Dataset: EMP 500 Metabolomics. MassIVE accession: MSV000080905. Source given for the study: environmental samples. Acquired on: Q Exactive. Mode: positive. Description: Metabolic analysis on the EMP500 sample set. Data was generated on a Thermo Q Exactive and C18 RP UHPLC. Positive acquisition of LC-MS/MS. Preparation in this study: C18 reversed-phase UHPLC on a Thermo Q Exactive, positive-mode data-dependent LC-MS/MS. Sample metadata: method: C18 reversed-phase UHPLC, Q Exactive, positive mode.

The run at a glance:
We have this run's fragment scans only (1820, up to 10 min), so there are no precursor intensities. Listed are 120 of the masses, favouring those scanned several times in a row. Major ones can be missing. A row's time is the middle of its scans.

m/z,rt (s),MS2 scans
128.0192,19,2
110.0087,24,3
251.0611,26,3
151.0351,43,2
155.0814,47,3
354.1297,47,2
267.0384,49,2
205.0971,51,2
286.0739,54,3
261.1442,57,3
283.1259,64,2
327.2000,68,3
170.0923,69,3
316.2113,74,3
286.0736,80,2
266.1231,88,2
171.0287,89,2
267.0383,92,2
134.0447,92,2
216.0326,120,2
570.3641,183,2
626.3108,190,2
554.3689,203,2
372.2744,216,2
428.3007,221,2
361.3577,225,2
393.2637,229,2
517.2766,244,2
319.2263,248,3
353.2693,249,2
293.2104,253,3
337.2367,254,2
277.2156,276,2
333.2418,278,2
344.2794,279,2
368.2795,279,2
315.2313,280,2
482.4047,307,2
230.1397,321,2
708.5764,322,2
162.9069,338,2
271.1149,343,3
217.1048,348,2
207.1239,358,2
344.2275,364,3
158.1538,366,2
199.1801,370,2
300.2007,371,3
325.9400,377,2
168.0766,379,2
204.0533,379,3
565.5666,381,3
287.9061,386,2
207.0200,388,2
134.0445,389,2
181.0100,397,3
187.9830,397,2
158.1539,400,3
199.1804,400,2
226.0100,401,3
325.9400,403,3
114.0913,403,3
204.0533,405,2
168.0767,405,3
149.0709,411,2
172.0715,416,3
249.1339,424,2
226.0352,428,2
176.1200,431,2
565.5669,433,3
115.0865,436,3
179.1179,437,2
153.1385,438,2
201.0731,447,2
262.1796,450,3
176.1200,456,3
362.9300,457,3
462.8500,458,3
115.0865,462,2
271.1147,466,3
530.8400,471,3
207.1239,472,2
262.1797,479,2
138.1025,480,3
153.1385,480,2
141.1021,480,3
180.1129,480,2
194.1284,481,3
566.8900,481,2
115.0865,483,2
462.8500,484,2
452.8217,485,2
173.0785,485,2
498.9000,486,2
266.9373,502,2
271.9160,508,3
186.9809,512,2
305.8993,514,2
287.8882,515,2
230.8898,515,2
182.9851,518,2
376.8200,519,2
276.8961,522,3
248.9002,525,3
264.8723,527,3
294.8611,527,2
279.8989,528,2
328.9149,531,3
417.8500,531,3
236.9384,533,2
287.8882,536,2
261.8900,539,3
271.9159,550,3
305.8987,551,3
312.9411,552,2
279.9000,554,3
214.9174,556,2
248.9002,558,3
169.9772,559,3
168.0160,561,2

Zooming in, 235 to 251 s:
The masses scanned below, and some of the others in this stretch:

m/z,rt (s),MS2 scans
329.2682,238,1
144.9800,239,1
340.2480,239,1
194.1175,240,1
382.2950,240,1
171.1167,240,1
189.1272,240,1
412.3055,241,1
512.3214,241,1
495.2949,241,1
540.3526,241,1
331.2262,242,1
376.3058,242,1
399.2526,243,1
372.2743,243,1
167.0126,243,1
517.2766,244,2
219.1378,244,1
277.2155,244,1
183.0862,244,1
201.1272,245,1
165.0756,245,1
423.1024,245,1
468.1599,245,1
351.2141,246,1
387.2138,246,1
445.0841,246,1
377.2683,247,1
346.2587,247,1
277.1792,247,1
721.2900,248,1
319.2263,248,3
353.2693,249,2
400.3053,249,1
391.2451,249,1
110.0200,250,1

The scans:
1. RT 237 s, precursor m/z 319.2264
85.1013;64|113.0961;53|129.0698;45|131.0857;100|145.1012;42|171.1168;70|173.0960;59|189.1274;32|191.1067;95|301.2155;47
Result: Composition C20H31O3+; not identified further.
Fragment ions: 85.1013 = C6H13+; 113.0961 = C7H13O+; 129.0698 = C10H9+; 131.0857 = C10H11+; 145.1012 = C11H13+; 171.1168 = C13H15+; 173.0960 = C12H13O+; 189.1274 = C13H17O+; 191.1067 = C12H15O2+; 301.2155 = C20H29O2+ (H2O lost)

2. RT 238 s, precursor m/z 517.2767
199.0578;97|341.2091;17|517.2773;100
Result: Best ion formula, uncertain: C27H42NaO8+.
Fragment ions: 199.0578 = C7H12NaO5+; 341.2091 = C20H30NaO3+; 517.2773 = C27H42NaO8+ (precursor)

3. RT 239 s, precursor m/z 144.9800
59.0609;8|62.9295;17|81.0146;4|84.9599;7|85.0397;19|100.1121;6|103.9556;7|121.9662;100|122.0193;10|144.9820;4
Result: Not annotated.

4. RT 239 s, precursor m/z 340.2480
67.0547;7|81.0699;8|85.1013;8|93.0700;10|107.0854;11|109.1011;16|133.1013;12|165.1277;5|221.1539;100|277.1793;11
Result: Likely formula C19H30O4 ([M+NH4]+, ion C19H34NO4+).
Fragment ions: 67.0547 = C5H7+; 81.0699 = C6H9+; 85.1013 = C6H13+; 93.0700 = C7H9+; 107.0854 = C8H11+; 109.1011 = C8H13+; 133.1013 = C10H13+; 165.1277 = C11H17O+; 221.1539 = C14H21O2+; 277.1793 = C17H25O3+

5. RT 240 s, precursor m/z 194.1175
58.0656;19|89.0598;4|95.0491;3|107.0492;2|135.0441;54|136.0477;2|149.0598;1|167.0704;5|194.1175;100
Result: Likely formula C11H16NO2 ([M]+, ion C11H16NO2+).
Chance of each structure for C11H16NO2 [M]+: (4-carboxyphenyl)methyl-trimethylazanium, C[N+](C)(C)Cc1ccc(C(=O)O)cc1 57%; (3-carboxyphenyl)methyl-trimethylazanium, C[N+](C)(C)Cc1cccc(C(=O)O)c1 6%; not listed 37%
Fragment ions: 58.0656 = C3H8N+; 95.0491 = C6H7O+ (C5H9NO lost); 107.0492 = C7H7O+ (C4H9NO lost); 135.0441 = C8H7O2+ (C3H9N lost); 194.1175 = C11H16NO2+ (precursor)

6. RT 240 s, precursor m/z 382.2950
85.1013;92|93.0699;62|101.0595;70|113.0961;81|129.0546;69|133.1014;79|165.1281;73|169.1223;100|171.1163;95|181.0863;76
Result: Composition C22H40NO4+; not identified further.
Fragment ions: 85.1013 = C6H13+; 93.0699 = C7H9+; 101.0595 = C5H9O2+; 113.0961 = C7H13O+; 129.0546 = C6H9O3+; 133.1014 = C10H13+; 165.1281 = C11H17O+; 169.1223 = C10H17O2+; 171.1163 = C13H15+; 181.0863 = C10H13O3+

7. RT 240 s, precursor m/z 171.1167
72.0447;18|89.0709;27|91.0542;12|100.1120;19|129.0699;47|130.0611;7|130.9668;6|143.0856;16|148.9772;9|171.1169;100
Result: Composition C13H15+; not identified further. This scan alone may not settle the call.

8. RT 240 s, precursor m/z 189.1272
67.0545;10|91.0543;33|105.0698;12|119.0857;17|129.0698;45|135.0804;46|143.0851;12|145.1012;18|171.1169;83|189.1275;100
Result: Composition C13H17O+; not identified further.
Fragment ions: 67.0545 = C5H7+; 91.0543 = C7H7+ (C6H10O lost); 105.0698 = C8H9+ (C5H8O lost); 119.0857 = C9H11+ (C4H6O lost); 129.0698 = C10H9+ (C3H8O lost); 135.0804 = C9H11O+ (C4H6 lost); 143.0851 = C11H11+ (C2H6O lost); 145.1012 = C11H13+ (C2H4O lost); 171.1169 = C13H15+ (H2O lost); 189.1275 = C13H17O+ (precursor)

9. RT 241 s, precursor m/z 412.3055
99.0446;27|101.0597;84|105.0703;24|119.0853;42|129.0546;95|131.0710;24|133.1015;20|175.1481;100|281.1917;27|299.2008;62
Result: Likely formula C23H38O5 ([M+NH4]+, ion C23H42NO5+).
Fragment ions: 99.0446 = C5H7O2+; 101.0597 = C5H9O2+; 105.0703 = C8H9+; 119.0853 = C9H11+; 129.0546 = C6H9O3+; 131.0710 = C6H11O3+; 133.1015 = C10H13+; 175.1481 = C13H19+; 299.2008 = C20H27O2+

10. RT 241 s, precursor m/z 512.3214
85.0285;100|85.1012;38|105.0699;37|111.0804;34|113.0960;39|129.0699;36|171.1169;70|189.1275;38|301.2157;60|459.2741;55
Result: Likely formula C27H42O8 ([M+NH4]+, ion C27H46NO8+).
Fragment ions: 85.0285 = C4H5O2+; 85.1012 = C6H13+; 105.0699 = C8H9+; 111.0804 = C7H11O+; 113.0960 = C7H13O+; 129.0699 = C10H9+; 171.1169 = C13H15+; 189.1275 = C13H17O+; 301.2157 = C20H29O2+; 459.2741 = C27H39O6+ (2 H2O + NH3 lost)

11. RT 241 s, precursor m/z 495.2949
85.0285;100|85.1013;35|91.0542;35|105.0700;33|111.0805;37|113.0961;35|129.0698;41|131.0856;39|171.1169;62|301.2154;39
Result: Appears at about the same time as scan 10, and together they fit one molecule, C27H42O8, as [M+NH4]+ there and [M+H]+ here. The ion is then C27H43O8+.
Fragment ions: 85.0285 = C4H5O2+; 85.1013 = C6H13+; 91.0542 = C7H7+; 105.0700 = C8H9+; 111.0805 = C7H11O+; 113.0961 = C7H13O+; 129.0698 = C10H9+; 131.0856 = C10H11+; 171.1169 = C13H15+; 301.2154 = C20H29O2+

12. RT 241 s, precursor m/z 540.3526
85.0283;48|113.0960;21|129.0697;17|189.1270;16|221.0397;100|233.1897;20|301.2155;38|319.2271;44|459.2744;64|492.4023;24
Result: Best ion formula, uncertain: C29H50NO8+.
Fragment ions: 85.0283 = C4H5O2+; 113.0960 = C7H13O+; 129.0697 = C10H9+; 189.1270 = C13H17O+; 233.1897 = C16H25O+; 301.2155 = C20H29O2+; 319.2271 = C20H31O3+; 459.2744 = C27H39O6+

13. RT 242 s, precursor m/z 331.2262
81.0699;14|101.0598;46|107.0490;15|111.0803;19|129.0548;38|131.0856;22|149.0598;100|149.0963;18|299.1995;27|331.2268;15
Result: Composition C21H31O3+; not identified further.
Fragment ions: 81.0699 = C6H9+; 101.0598 = C5H9O2+; 107.0490 = C7H7O+; 111.0803 = C7H11O+; 129.0548 = C6H9O3+; 131.0856 = C10H11+; 149.0598 = C9H9O2+; 149.0963 = C10H13O+; 299.1995 = C20H27O2+ (CH4O lost); 331.2268 = C21H31O3+ (precursor)

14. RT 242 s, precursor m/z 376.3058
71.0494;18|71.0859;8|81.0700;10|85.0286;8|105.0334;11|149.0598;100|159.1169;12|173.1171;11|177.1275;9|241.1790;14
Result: Likely formula C20H38O5 ([M+NH4]+, ion C20H42NO5+). This scan alone may not settle the call.
Fragment ions: 71.0494 = C4H7O+; 71.0859 = C5H11+; 81.0700 = C6H9+; 85.0286 = C4H5O2+; 105.0334 = C7H5O+; 149.0598 = C9H9O2+; 159.1169 = C12H15+; 173.1171 = C9H17O3+; 177.1275 = C12H17O+

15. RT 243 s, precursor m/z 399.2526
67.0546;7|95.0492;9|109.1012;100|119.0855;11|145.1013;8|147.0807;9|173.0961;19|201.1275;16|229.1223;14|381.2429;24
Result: Composition C25H35O4+; not identified further. Likely class: Prenol lipids.
Fragment ions: 67.0546 = C5H7+; 95.0492 = C6H7O+; 109.1012 = C8H13+; 119.0855 = C9H11+; 145.1013 = C11H13+; 147.0807 = C10H11O+; 173.0961 = C12H13O+; 201.1275 = C14H17O+; 229.1223 = C15H17O2+; 381.2429 = C25H33O3+ (H2O lost)

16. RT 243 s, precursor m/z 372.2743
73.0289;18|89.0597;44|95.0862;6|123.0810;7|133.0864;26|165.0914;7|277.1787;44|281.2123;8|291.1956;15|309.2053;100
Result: Likely formula C20H34O5 ([M+NH4]+, ion C20H38NO5+).
Fragment ions: 73.0289 = C3H5O2+; 95.0862 = C7H11+; 123.0810 = C8H11O+; 165.0914 = C10H13O2+; 277.1787 = C17H25O3+; 281.2123 = C17H29O3+ (C3H9NO2 lost); 291.1956 = C18H27O3+; 309.2053 = C18H29O4+

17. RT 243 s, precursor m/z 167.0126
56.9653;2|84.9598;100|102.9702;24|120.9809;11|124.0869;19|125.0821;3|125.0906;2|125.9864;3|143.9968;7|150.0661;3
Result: Reads as calcium adduct ion (CaC5H7N2O2+).

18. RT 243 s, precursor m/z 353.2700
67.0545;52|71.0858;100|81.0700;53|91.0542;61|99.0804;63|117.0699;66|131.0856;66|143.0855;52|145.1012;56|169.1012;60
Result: Best ion formula, uncertain: C21H37O4+.
Fragment ions: 67.0545 = C5H7+; 71.0858 = C5H11+; 81.0700 = C6H9+; 91.0542 = C7H7+; 99.0804 = C6H11O+; 117.0699 = C9H9+; 131.0856 = C10H11+; 143.0855 = C11H11+; 145.1012 = C11H13+; 169.1012 = C13H13+

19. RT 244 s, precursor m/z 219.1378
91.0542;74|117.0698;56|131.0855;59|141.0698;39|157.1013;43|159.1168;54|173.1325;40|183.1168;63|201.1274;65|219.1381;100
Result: Composition C14H19O2+; not identified further.
Fragment ions: 91.0542 = C7H7+; 117.0698 = C9H9+; 131.0855 = C10H11+ (C4H8O2 lost); 141.0698 = C11H9+; 157.1013 = C12H13+ (C2H6O2 lost); 159.1168 = C12H15+ (C2H4O2 lost); 173.1325 = C13H17+ (CH2O2 lost); 183.1168 = C14H15+ (2 H2O lost); 201.1274 = C14H17O+ (H2O lost); 219.1381 = C14H19O2+ (precursor)

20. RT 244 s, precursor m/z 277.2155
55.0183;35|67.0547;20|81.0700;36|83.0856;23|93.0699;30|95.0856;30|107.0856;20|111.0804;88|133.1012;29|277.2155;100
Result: Composition C18H29O2+; not identified further.
Fragment ions: 55.0183 = C3H3O+; 67.0547 = C5H7+; 81.0700 = C6H9+; 83.0856 = C6H11+; 93.0699 = C7H9+; 95.0856 = C7H11+; 107.0856 = C8H11+; 111.0804 = C7H11O+; 133.1012 = C10H13+; 277.2155 = C18H29O2+ (precursor)

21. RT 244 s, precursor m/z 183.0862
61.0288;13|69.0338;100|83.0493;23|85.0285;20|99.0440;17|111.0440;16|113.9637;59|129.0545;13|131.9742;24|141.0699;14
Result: Likely formula C6H14O6 ([M+H]+, ion C6H15O6+).
Chance of each structure for C6H14O6 [M+H]+: Mannitol, OCC(O)C(O)C(O)C(O)CO 40%; not listed 60%
Fragment ions: 61.0288 = C2H5O2+; 69.0338 = C4H5O+; 83.0493 = C5H7O+; 85.0285 = C4H5O2+; 99.0440 = C5H7O2+; 111.0440 = C6H7O2+; 129.0545 = C6H9O3+ (3 H2O lost)

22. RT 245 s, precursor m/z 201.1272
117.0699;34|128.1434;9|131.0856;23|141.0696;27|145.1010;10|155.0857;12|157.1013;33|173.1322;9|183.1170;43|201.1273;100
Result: Composition C14H17O+; not identified further.
Fragment ions: 117.0699 = C9H9+ (C5H8O lost); 131.0856 = C10H11+ (C4H6O lost); 141.0696 = C11H9+ (C3H8O lost); 145.1010 = C11H13+ (C3H4O lost); 155.0857 = C12H11+ (C2H6O lost); 157.1013 = C12H13+ (C2H4O lost); 173.1322 = C13H17+ (CO lost); 183.1170 = C14H15+ (H2O lost); 201.1273 = C14H17O+ (precursor)

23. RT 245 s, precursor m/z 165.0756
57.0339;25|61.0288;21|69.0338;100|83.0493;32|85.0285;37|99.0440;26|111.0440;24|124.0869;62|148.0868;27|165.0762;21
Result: Likely formula C6H12O5 ([M+H]+, ion C6H13O5+). Likely class: Organooxygen compounds.
Chance of each structure: 1,5-anhydro-glucitol, OCC1OCC(O)C(O)C1O as [M+H]+ 6%; 2-[(1R)-1,2-dihydroxyethyl]oxolane-3,4-diol, OCC(O)C1OCC(O)C1O as [M+H]+ 5%; Mannitol, OCC(O)C(O)C(O)C(O)CO as [M+H-H2O]+ 4%; Arabino-2-deoxyhexose, OCC1OC(O)CC(O)C1O as [M+H]+ 4%; not listed 81%
Fragment ions: 57.0339 = C3H5O+; 61.0288 = C2H5O2+; 69.0338 = C4H5O+; 83.0493 = C5H7O+; 85.0285 = C4H5O2+; 99.0440 = C5H7O2+; 111.0440 = C6H7O2+ (3 H2O lost); 165.0762 = C6H13O5+ (precursor)

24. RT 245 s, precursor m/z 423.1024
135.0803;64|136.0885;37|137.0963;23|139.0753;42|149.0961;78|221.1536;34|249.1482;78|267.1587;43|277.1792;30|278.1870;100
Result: Small ions: 149.0961 C10H13O+, 137.0963 C9H13O+.

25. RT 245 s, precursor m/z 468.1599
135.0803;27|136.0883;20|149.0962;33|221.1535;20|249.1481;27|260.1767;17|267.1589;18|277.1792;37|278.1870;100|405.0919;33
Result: Ranked ion formulas (unconfirmed): C20H26N3O10+, score 0.12. Small ions: 149.0962 C10H13O+.

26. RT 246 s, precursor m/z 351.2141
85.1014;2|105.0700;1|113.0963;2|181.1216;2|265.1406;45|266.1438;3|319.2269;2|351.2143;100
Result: Best ion formula, uncertain: C18H32NaO5+.
Fragment ions: 181.1216 = C11H17O2+; 265.1406 = C13H22NaO4+ (C5H10O lost); 351.2143 = C18H32NaO5+ (precursor)

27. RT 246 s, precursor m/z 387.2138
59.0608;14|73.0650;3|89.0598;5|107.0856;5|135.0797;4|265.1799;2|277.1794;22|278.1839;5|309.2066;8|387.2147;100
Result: Best ion formula, uncertain: C21H32NaO5+.
Fragment ions: 73.0650 = C4H9O+; 107.0856 = C8H11+; 135.0797 = C9H11O+; 265.1799 = C16H25O3+; 277.1794 = C17H25O3+; 309.2066 = C18H29O4+ (C3H3NaO lost); 387.2147 = C21H32NaO5+ (precursor)

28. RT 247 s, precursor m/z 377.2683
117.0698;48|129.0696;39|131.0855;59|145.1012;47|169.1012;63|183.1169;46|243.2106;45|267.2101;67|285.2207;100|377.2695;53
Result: Composition C23H37O4+; not identified further.
Fragment ions: 117.0698 = C9H9+; 129.0696 = C10H9+; 131.0855 = C10H11+; 145.1012 = C11H13+; 169.1012 = C13H13+; 183.1169 = C14H15+; 243.2106 = C18H27+; 267.2101 = C20H27+; 285.2207 = C20H29O+ (C3H8O3 lost); 377.2695 = C23H37O4+ (precursor)

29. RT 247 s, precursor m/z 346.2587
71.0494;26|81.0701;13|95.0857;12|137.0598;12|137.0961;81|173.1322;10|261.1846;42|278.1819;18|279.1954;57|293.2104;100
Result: Likely formula C18H32O5 ([M+NH4]+, ion C18H36NO5+).
Fragment ions: 71.0494 = C4H7O+; 81.0701 = C6H9+; 95.0857 = C7H11+; 137.0598 = C8H9O2+; 137.0961 = C9H13O+; 173.1322 = C13H17+; 261.1846 = C17H25O2+; 279.1954 = C17H27O3+; 293.2104 = C18H29O3+ (2 H2O + NH3 lost)

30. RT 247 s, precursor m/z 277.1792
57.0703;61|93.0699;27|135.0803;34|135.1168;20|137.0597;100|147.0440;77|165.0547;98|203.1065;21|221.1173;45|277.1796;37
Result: Composition C17H25O3+; not identified further.
Fragment ions: 57.0703 = C4H9+; 93.0699 = C7H9+; 135.0803 = C9H11O+; 135.1168 = C10H15+; 137.0597 = C8H9O2+; 147.0440 = C9H7O2+; 165.0547 = C9H9O3+; 203.1065 = C13H15O2+ (C4H10O lost); 221.1173 = C13H17O3+ (C4H8 lost); 277.1796 = C17H25O3+ (precursor)

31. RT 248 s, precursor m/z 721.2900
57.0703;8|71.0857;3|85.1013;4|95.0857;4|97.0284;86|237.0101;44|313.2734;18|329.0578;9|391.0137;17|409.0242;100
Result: Small ions: 97.0284 C5H5O2+, 57.0703 C4H9+.

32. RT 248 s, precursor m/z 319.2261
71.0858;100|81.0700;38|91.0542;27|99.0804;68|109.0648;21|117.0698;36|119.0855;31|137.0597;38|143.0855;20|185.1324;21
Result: Composition C20H31O3+; not identified further.
Fragment ions: 71.0858 = C5H11+; 81.0700 = C6H9+; 91.0542 = C7H7+; 99.0804 = C6H11O+; 109.0648 = C7H9O+; 117.0698 = C9H9+; 119.0855 = C9H11+; 137.0597 = C8H9O2+; 143.0855 = C11H11+; 185.1324 = C14H17+

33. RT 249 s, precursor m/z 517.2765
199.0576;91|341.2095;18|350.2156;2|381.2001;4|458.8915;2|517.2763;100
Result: Comes out with scan 10, and the two masses fit one molecule, C27H42O8, as [M+NH4]+ there and [M+Na]+ here. That would make the ion C27H42NaO8+.
Chance of each structure for C27H42O8 [M+Na]+: COC1C(C)OC(OCC23CC4C(C)CCC4C4(C=O)CC2CC(C(C)C)C43C(=O)O)C(O)C1O 7%; C=C1CCC2C(C(C)(C)O)C=CC2(C)C(O)C=C(COC(=O)CCC(C)(O)CC(=O)O)CCC1O (in silico) 3%; not listed 90%
Fragment ions: 199.0576 = C7H12NaO5+; 517.2763 = C27H42NaO8+ (precursor)

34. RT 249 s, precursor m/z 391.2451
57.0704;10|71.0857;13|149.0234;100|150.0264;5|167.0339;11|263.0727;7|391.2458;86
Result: Likely formula C21H36O5 ([M+Na]+, ion C21H36NaO5+). This scan alone may not settle the call.
Fragment ions: 57.0704 = C4H9+; 71.0857 = C5H11+; 149.0234 = C8H5O3+; 167.0339 = C8H7O4+; 391.2458 = C21H36NaO5+ (precursor)

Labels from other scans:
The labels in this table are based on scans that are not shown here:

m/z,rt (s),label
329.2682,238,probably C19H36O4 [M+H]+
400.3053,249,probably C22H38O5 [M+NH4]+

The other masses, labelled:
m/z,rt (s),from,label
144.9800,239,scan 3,no label
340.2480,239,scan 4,probably C19H30O4 [M+NH4]+
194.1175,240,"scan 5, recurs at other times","probably C11H16NO2 [M]+ (perhaps background, or a peak's tail)"
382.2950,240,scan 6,C22H40NO4+
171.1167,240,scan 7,probably C13H15+
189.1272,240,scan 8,C13H17O+
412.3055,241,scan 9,probably C23H38O5 [M+NH4]+
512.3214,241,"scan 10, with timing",probably [M+NH4]+ of the molecule that gives 495.2949 (C27H42O8)
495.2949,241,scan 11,probably C27H42O8 [M+H]+
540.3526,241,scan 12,tentatively C29H50NO8+
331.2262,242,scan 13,C21H31O3+
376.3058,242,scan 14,probably C20H38O5 [M+NH4]+
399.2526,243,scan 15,C25H35O4+
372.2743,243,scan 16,probably C20H34O5 [M+NH4]+
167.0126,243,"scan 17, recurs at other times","probably a calcium adduct ion (perhaps background, or a peak's tail)"
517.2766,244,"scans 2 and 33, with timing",probably [M+Na]+ of the molecule that gives 495.2949 (C27H42O8)
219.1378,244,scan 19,C14H19O2+
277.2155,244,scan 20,C18H29O2+
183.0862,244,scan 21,probably C6H14O6 [M+H]+
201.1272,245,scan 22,C14H17O+
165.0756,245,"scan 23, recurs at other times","probably C6H12O5 [M+H]+ (perhaps background, or a peak's tail)"
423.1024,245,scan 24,no label
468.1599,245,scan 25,no label
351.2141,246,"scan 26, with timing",probably [M+Na]+ of the molecule that gives 346.2587 (C18H32O5)
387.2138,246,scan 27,tentatively C21H32NaO5+
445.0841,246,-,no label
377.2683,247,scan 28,C23H37O4+
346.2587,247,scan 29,probably C18H32O5 [M+NH4]+
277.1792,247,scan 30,C17H25O3+
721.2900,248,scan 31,no label
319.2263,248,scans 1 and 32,C20H31O3+
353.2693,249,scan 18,tentatively C21H37O4+
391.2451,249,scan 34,probably C21H36O5 [M+Na]+
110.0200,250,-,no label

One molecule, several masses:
- At 241 s, 3 masses probably come from one molecule, C27H42O8: 495.2949 [M+H]+, 517.2766 [M+Na]+ and 512.3214 [M+NH4]+.
- At 247 s, 2 masses probably come from one molecule, C18H32O5: 346.2587 [M+NH4]+ and 351.2141 [M+Na]+.